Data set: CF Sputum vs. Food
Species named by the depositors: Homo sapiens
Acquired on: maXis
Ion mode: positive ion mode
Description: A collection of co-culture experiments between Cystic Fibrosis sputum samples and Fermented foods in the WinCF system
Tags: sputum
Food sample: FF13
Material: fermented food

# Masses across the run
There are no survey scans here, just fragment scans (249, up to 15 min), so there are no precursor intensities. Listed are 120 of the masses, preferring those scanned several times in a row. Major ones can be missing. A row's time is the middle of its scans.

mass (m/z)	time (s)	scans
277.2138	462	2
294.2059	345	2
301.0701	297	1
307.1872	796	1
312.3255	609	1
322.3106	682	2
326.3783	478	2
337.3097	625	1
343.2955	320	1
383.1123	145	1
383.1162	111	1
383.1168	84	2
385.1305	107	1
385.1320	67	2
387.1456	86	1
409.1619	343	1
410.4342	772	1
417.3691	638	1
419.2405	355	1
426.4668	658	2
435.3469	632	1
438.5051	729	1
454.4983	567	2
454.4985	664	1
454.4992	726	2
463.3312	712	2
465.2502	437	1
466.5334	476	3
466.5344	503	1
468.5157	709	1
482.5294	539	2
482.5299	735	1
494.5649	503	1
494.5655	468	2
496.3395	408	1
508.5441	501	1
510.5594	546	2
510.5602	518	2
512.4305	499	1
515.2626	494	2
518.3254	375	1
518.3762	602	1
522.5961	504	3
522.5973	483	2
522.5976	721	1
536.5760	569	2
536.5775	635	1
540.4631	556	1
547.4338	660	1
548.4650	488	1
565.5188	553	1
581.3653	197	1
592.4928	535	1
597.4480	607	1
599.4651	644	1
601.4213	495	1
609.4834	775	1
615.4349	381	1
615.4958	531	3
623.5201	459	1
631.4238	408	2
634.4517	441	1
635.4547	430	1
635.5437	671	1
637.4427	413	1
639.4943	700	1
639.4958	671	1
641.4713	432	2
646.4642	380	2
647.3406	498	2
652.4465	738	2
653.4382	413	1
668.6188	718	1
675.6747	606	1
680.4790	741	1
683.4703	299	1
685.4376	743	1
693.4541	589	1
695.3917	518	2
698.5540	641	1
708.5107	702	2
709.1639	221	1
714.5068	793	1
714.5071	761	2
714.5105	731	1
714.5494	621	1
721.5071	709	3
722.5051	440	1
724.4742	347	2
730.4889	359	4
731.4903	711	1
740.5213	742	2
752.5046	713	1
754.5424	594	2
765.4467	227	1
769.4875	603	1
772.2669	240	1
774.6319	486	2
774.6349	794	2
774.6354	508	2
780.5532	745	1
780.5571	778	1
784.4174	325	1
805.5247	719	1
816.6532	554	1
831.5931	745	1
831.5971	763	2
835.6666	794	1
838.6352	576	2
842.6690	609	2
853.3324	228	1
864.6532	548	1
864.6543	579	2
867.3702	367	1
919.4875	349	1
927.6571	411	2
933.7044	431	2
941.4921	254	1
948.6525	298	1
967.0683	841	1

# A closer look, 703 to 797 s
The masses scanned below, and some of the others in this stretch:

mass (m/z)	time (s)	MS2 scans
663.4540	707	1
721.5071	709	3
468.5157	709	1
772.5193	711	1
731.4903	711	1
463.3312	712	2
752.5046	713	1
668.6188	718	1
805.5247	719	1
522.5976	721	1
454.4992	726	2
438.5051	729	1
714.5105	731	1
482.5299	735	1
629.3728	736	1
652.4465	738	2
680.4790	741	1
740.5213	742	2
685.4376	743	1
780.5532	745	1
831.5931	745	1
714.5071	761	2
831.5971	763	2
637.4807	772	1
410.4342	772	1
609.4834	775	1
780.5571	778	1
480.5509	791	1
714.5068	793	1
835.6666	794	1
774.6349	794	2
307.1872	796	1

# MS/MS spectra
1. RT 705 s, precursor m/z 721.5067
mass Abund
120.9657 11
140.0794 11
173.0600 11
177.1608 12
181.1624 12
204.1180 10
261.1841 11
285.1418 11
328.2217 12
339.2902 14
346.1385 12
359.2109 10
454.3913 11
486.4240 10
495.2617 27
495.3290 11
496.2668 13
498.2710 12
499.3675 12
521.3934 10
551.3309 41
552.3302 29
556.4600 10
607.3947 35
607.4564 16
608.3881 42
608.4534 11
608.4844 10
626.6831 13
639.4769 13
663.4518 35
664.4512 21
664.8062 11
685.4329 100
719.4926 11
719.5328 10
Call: Tentative composition C44H70N2O4P+. Another ion of the same compound would help confirm this.

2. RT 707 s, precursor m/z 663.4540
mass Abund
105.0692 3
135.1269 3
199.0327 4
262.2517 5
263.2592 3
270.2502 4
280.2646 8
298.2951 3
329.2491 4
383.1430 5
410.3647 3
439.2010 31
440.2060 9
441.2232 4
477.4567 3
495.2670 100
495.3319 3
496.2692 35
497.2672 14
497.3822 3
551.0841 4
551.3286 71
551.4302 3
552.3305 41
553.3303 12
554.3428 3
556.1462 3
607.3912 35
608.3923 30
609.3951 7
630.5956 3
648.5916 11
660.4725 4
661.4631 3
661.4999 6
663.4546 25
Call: Likely Tris(2,4-di-tert-butylphenyl)phosphate, CC(C)(C)c1ccc(OP(=O)(Oc2ccc(C(C)(C)C)cc2C(C)(C)C)Oc2ccc(C(C)(C)C)cc2C(C)(C)C)c(C(C)(C)C)c1 (C42H63O4P, [M+H]+).
Chance of each structure for C42H63O4P [M+H]+:
Tris(2,4-di-tert-butylphenyl)phosphate, CC(C)(C)c1ccc(OP(=O)(Oc2ccc(C(C)(C)C)cc2C(C)(C)C)Oc2ccc(C(C)(C)C)cc2C(C)(C)C)c(C(C)(C)C)c1 81%
something else 19%
Peaks:
663.4546 C42H64O4P+ (precursor)
607.3912 C38H56O4P+ loss of C4H8
551.3286 C34H48O4P+
495.2670 C30H40O4P+
383.1430 C22H24O4P+

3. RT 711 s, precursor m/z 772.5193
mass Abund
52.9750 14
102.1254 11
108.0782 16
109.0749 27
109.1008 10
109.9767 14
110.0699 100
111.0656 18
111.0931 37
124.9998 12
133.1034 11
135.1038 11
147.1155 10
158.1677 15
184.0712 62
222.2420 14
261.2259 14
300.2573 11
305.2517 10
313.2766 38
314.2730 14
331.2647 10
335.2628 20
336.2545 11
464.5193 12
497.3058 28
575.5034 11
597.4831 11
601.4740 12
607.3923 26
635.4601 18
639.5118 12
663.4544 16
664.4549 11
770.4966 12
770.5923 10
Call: By mass alone: 109.1008 C8H13+. No formula scored well. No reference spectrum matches.

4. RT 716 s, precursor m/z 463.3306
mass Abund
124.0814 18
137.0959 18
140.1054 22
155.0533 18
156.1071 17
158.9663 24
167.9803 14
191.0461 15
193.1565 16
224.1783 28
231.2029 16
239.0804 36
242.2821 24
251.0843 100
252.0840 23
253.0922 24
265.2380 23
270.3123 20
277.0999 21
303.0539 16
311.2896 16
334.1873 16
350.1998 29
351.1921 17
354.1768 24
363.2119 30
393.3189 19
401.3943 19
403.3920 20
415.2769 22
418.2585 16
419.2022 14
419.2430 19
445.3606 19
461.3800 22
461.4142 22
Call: Tentative composition C30H43N2O2+. This scan alone may not settle the call. Some main peaks are unassigned, so the spectrum may be mixed.

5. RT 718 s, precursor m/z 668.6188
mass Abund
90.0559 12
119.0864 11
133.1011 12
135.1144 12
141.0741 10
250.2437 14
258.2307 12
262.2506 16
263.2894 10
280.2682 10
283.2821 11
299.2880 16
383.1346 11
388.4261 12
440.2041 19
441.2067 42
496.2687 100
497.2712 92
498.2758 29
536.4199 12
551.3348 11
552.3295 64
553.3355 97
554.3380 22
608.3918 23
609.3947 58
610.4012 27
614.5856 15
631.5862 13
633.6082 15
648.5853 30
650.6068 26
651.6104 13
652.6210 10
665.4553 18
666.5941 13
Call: Tentative composition C41H82NO5+. Some main peaks are unassigned, so the spectrum may be mixed.

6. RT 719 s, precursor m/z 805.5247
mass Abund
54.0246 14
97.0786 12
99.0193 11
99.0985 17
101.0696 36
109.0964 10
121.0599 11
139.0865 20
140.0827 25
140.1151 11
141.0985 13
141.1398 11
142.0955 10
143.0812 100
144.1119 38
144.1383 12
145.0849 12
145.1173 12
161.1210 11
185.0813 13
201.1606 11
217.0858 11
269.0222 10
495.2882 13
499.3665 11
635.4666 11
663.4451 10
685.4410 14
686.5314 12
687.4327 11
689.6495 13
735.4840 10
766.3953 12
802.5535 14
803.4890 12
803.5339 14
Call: By mass alone: 143.0812 C6H11N2O2+, 99.0193 C3H3N2O2+. No formula scored well. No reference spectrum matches.

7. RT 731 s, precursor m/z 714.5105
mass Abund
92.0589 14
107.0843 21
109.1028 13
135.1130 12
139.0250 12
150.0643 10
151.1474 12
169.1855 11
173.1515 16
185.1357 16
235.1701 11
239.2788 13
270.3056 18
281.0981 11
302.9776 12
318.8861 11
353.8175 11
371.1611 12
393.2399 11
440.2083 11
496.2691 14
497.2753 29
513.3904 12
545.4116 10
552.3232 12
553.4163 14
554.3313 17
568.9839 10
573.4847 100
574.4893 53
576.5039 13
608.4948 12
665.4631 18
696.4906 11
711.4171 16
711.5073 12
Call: Fragments are those of a phosphatidylethanolamine. Mass fits PE 34:3, C39H72NO8P, as [M+H]+. Sum composition; the individual chains are not resolved.
Peaks:
608.4948 C37H69O4P+•
513.3904 C26H58O7P+
393.2399 C19H38O6P+
371.1611 C18H28O6P+
235.1701 C15H23O2+
151.1474 C11H19+

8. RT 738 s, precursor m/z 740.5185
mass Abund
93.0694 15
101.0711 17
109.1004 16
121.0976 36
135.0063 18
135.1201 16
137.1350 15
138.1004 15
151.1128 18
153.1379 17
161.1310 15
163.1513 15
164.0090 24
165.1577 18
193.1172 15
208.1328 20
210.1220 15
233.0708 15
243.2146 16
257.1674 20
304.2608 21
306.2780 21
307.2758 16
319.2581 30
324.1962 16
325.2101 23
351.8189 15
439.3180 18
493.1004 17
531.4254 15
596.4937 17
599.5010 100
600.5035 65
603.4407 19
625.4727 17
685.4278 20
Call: [M+H]+ of PE 36:4, C41H74NO8P (rule-based lipid annotation).
Peaks:
625.4727 C40H66O3P+
439.3180 C22H48O6P+
324.1962 C21H26NO2+
208.1328 C12H18NO2+
151.1128 C10H15O+
109.1004 C8H13+
93.0694 C7H9+

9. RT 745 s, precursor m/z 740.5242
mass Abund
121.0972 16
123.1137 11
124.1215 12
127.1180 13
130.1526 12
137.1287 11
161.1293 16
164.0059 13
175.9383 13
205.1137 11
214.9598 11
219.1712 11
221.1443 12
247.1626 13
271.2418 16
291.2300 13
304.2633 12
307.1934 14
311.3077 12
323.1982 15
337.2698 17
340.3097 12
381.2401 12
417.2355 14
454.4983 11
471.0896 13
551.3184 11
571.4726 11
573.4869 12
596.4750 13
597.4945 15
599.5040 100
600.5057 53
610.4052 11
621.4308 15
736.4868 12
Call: Fragments are those of a phosphatidylethanolamine. Mass fits PE 36:4, C41H74NO8P, as [M+H]+. Only the total of carbons and double bonds is known.
Peaks:
621.4308 C36H62O6P+
599.5040 C39H67O4+
573.4869 C37H65O4+
571.4726 C37H63O4+
454.4983 C30H64NO+
381.2401 C18H38O6P+
323.1982 C15H32O5P+
307.1934 C21H25NO+•
304.2633 C20H34NO+
271.2418 C20H31+

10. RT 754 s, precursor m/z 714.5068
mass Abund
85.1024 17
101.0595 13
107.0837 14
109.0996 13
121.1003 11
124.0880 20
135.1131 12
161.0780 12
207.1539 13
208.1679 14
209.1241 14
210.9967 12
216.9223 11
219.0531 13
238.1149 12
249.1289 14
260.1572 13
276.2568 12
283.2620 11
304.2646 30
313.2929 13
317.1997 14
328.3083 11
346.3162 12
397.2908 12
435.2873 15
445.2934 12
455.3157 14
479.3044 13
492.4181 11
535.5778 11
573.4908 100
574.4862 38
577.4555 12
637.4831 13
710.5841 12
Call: Level 3: PE 34:3 | C39H72NO8P | [M+H]+.
Peaks:
637.4831 C34H70O8P+ loss of C5H3N
574.4862 C36H64NO4+
573.4908 C37H65O4+
492.4181 C27H59NO4P+
455.3157 C22H48O7P+
445.2934 C20H46O8P+
435.2873 C22H44O6P+
317.1997 C19H27NO3+•
304.2646 C20H34NO+
249.1289 C18H17O+
219.0531 C11H9NO4+•
101.0595 C5H9O2+

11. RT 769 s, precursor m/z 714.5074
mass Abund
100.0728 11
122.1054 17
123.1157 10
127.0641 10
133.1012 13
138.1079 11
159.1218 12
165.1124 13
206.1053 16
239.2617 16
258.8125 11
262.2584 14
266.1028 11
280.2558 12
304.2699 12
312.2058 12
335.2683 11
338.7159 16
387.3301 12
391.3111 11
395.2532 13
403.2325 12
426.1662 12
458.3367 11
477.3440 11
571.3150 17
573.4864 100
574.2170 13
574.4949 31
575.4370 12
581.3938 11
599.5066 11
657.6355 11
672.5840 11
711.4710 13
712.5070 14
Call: [M+H]+ of PE 34:3, C39H72NO8P (rule-based lipid annotation).
Peaks:
575.4370 C38H57NO3+•
574.4949 C33H69NO4P+
573.4864 C37H65O4+
266.1028 C13H16NO5+
165.1124 C7H17O4+
133.1012 C10H13+

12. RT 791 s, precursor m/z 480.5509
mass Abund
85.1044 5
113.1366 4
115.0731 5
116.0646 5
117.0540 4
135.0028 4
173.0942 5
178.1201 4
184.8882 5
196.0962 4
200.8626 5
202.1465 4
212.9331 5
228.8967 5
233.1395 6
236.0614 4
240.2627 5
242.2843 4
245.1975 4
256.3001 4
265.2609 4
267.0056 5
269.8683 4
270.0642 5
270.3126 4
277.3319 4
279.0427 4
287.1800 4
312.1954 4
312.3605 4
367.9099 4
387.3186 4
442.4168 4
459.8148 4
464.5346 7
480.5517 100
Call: Tentative composition C33H70N+.

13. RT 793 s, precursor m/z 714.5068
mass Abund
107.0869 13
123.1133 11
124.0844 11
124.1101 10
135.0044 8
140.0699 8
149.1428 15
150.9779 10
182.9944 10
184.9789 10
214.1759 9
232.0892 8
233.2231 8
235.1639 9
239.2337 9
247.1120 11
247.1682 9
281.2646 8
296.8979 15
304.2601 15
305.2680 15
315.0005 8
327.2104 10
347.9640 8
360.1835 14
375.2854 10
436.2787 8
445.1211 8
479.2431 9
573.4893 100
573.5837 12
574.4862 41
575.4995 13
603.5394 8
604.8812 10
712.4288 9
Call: phosphatidylethanolamine; PE 34:3; C39H72NO8P; [M+H]+. Only the total of carbons and double bonds is known.
Peaks:
574.4862 C36H64NO4+
573.4893 C37H65O4+
305.2680 C17H37O4+
247.1120 C18H15O+
140.0699 C7H10NO2+

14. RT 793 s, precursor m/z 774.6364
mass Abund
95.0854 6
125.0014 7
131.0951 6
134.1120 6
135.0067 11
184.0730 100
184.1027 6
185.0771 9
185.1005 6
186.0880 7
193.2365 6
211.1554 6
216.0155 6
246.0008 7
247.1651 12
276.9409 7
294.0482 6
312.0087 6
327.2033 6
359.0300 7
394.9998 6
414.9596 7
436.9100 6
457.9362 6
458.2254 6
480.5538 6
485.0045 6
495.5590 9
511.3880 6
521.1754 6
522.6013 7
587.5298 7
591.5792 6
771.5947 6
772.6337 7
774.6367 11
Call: [M+H]+ of PC O-36:1, C44H88NO7P (rule-based lipid annotation).
Peaks:
184.0730 C5H15NO4P+
95.0854 C7H11+

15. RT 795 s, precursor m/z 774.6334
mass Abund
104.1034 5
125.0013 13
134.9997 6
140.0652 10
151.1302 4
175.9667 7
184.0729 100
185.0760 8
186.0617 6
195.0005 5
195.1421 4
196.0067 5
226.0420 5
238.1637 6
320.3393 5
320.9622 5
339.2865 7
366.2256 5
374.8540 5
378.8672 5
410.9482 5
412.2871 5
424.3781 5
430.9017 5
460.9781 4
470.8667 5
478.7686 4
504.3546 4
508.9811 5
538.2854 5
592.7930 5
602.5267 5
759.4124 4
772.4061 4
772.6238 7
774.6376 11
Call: Lipid: PC O-36:1 (C44H88NO7P, [M+H]+). Sum composition; the individual chains are not resolved.
Peaks:
774.6376 C44H89NO7P+ (precursor)
602.5267 C35H73NO4P+
424.3781 C26H50NO3+
184.0729 C5H15NO4P+

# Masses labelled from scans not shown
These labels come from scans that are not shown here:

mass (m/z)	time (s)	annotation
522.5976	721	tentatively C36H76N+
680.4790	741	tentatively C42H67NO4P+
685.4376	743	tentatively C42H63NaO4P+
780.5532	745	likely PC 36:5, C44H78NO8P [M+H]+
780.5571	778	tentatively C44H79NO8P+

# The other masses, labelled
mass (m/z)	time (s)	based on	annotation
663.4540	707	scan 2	likely Tris(2,4-di-tert-butylphenyl)phosphate, C42H63O4P [M+H]+, usually a lab contaminant
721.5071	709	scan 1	tentatively C44H70N2O4P+
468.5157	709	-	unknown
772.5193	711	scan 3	unknown
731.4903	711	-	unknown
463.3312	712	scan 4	tentatively C30H43N2O2+ (the spectrum may be mixed)
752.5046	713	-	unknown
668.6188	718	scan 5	tentatively C41H82NO5+ (the spectrum may be mixed)
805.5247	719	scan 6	unknown
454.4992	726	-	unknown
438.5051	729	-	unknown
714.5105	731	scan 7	PE 34:3, C39H72NO8P [M+H]+
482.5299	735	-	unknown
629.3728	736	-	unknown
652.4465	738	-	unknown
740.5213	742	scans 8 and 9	PE 36:4, C41H74NO8P [M+H]+
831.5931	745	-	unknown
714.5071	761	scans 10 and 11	PE 34:3, C39H72NO8P [M+H]+
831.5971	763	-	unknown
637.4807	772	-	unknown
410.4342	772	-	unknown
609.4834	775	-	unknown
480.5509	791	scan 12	tentatively C33H70N+
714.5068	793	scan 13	PE 34:3, C39H72NO8P [M+H]+
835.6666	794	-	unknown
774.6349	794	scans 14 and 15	PC O-36:1, C44H88NO7P [M+H]+
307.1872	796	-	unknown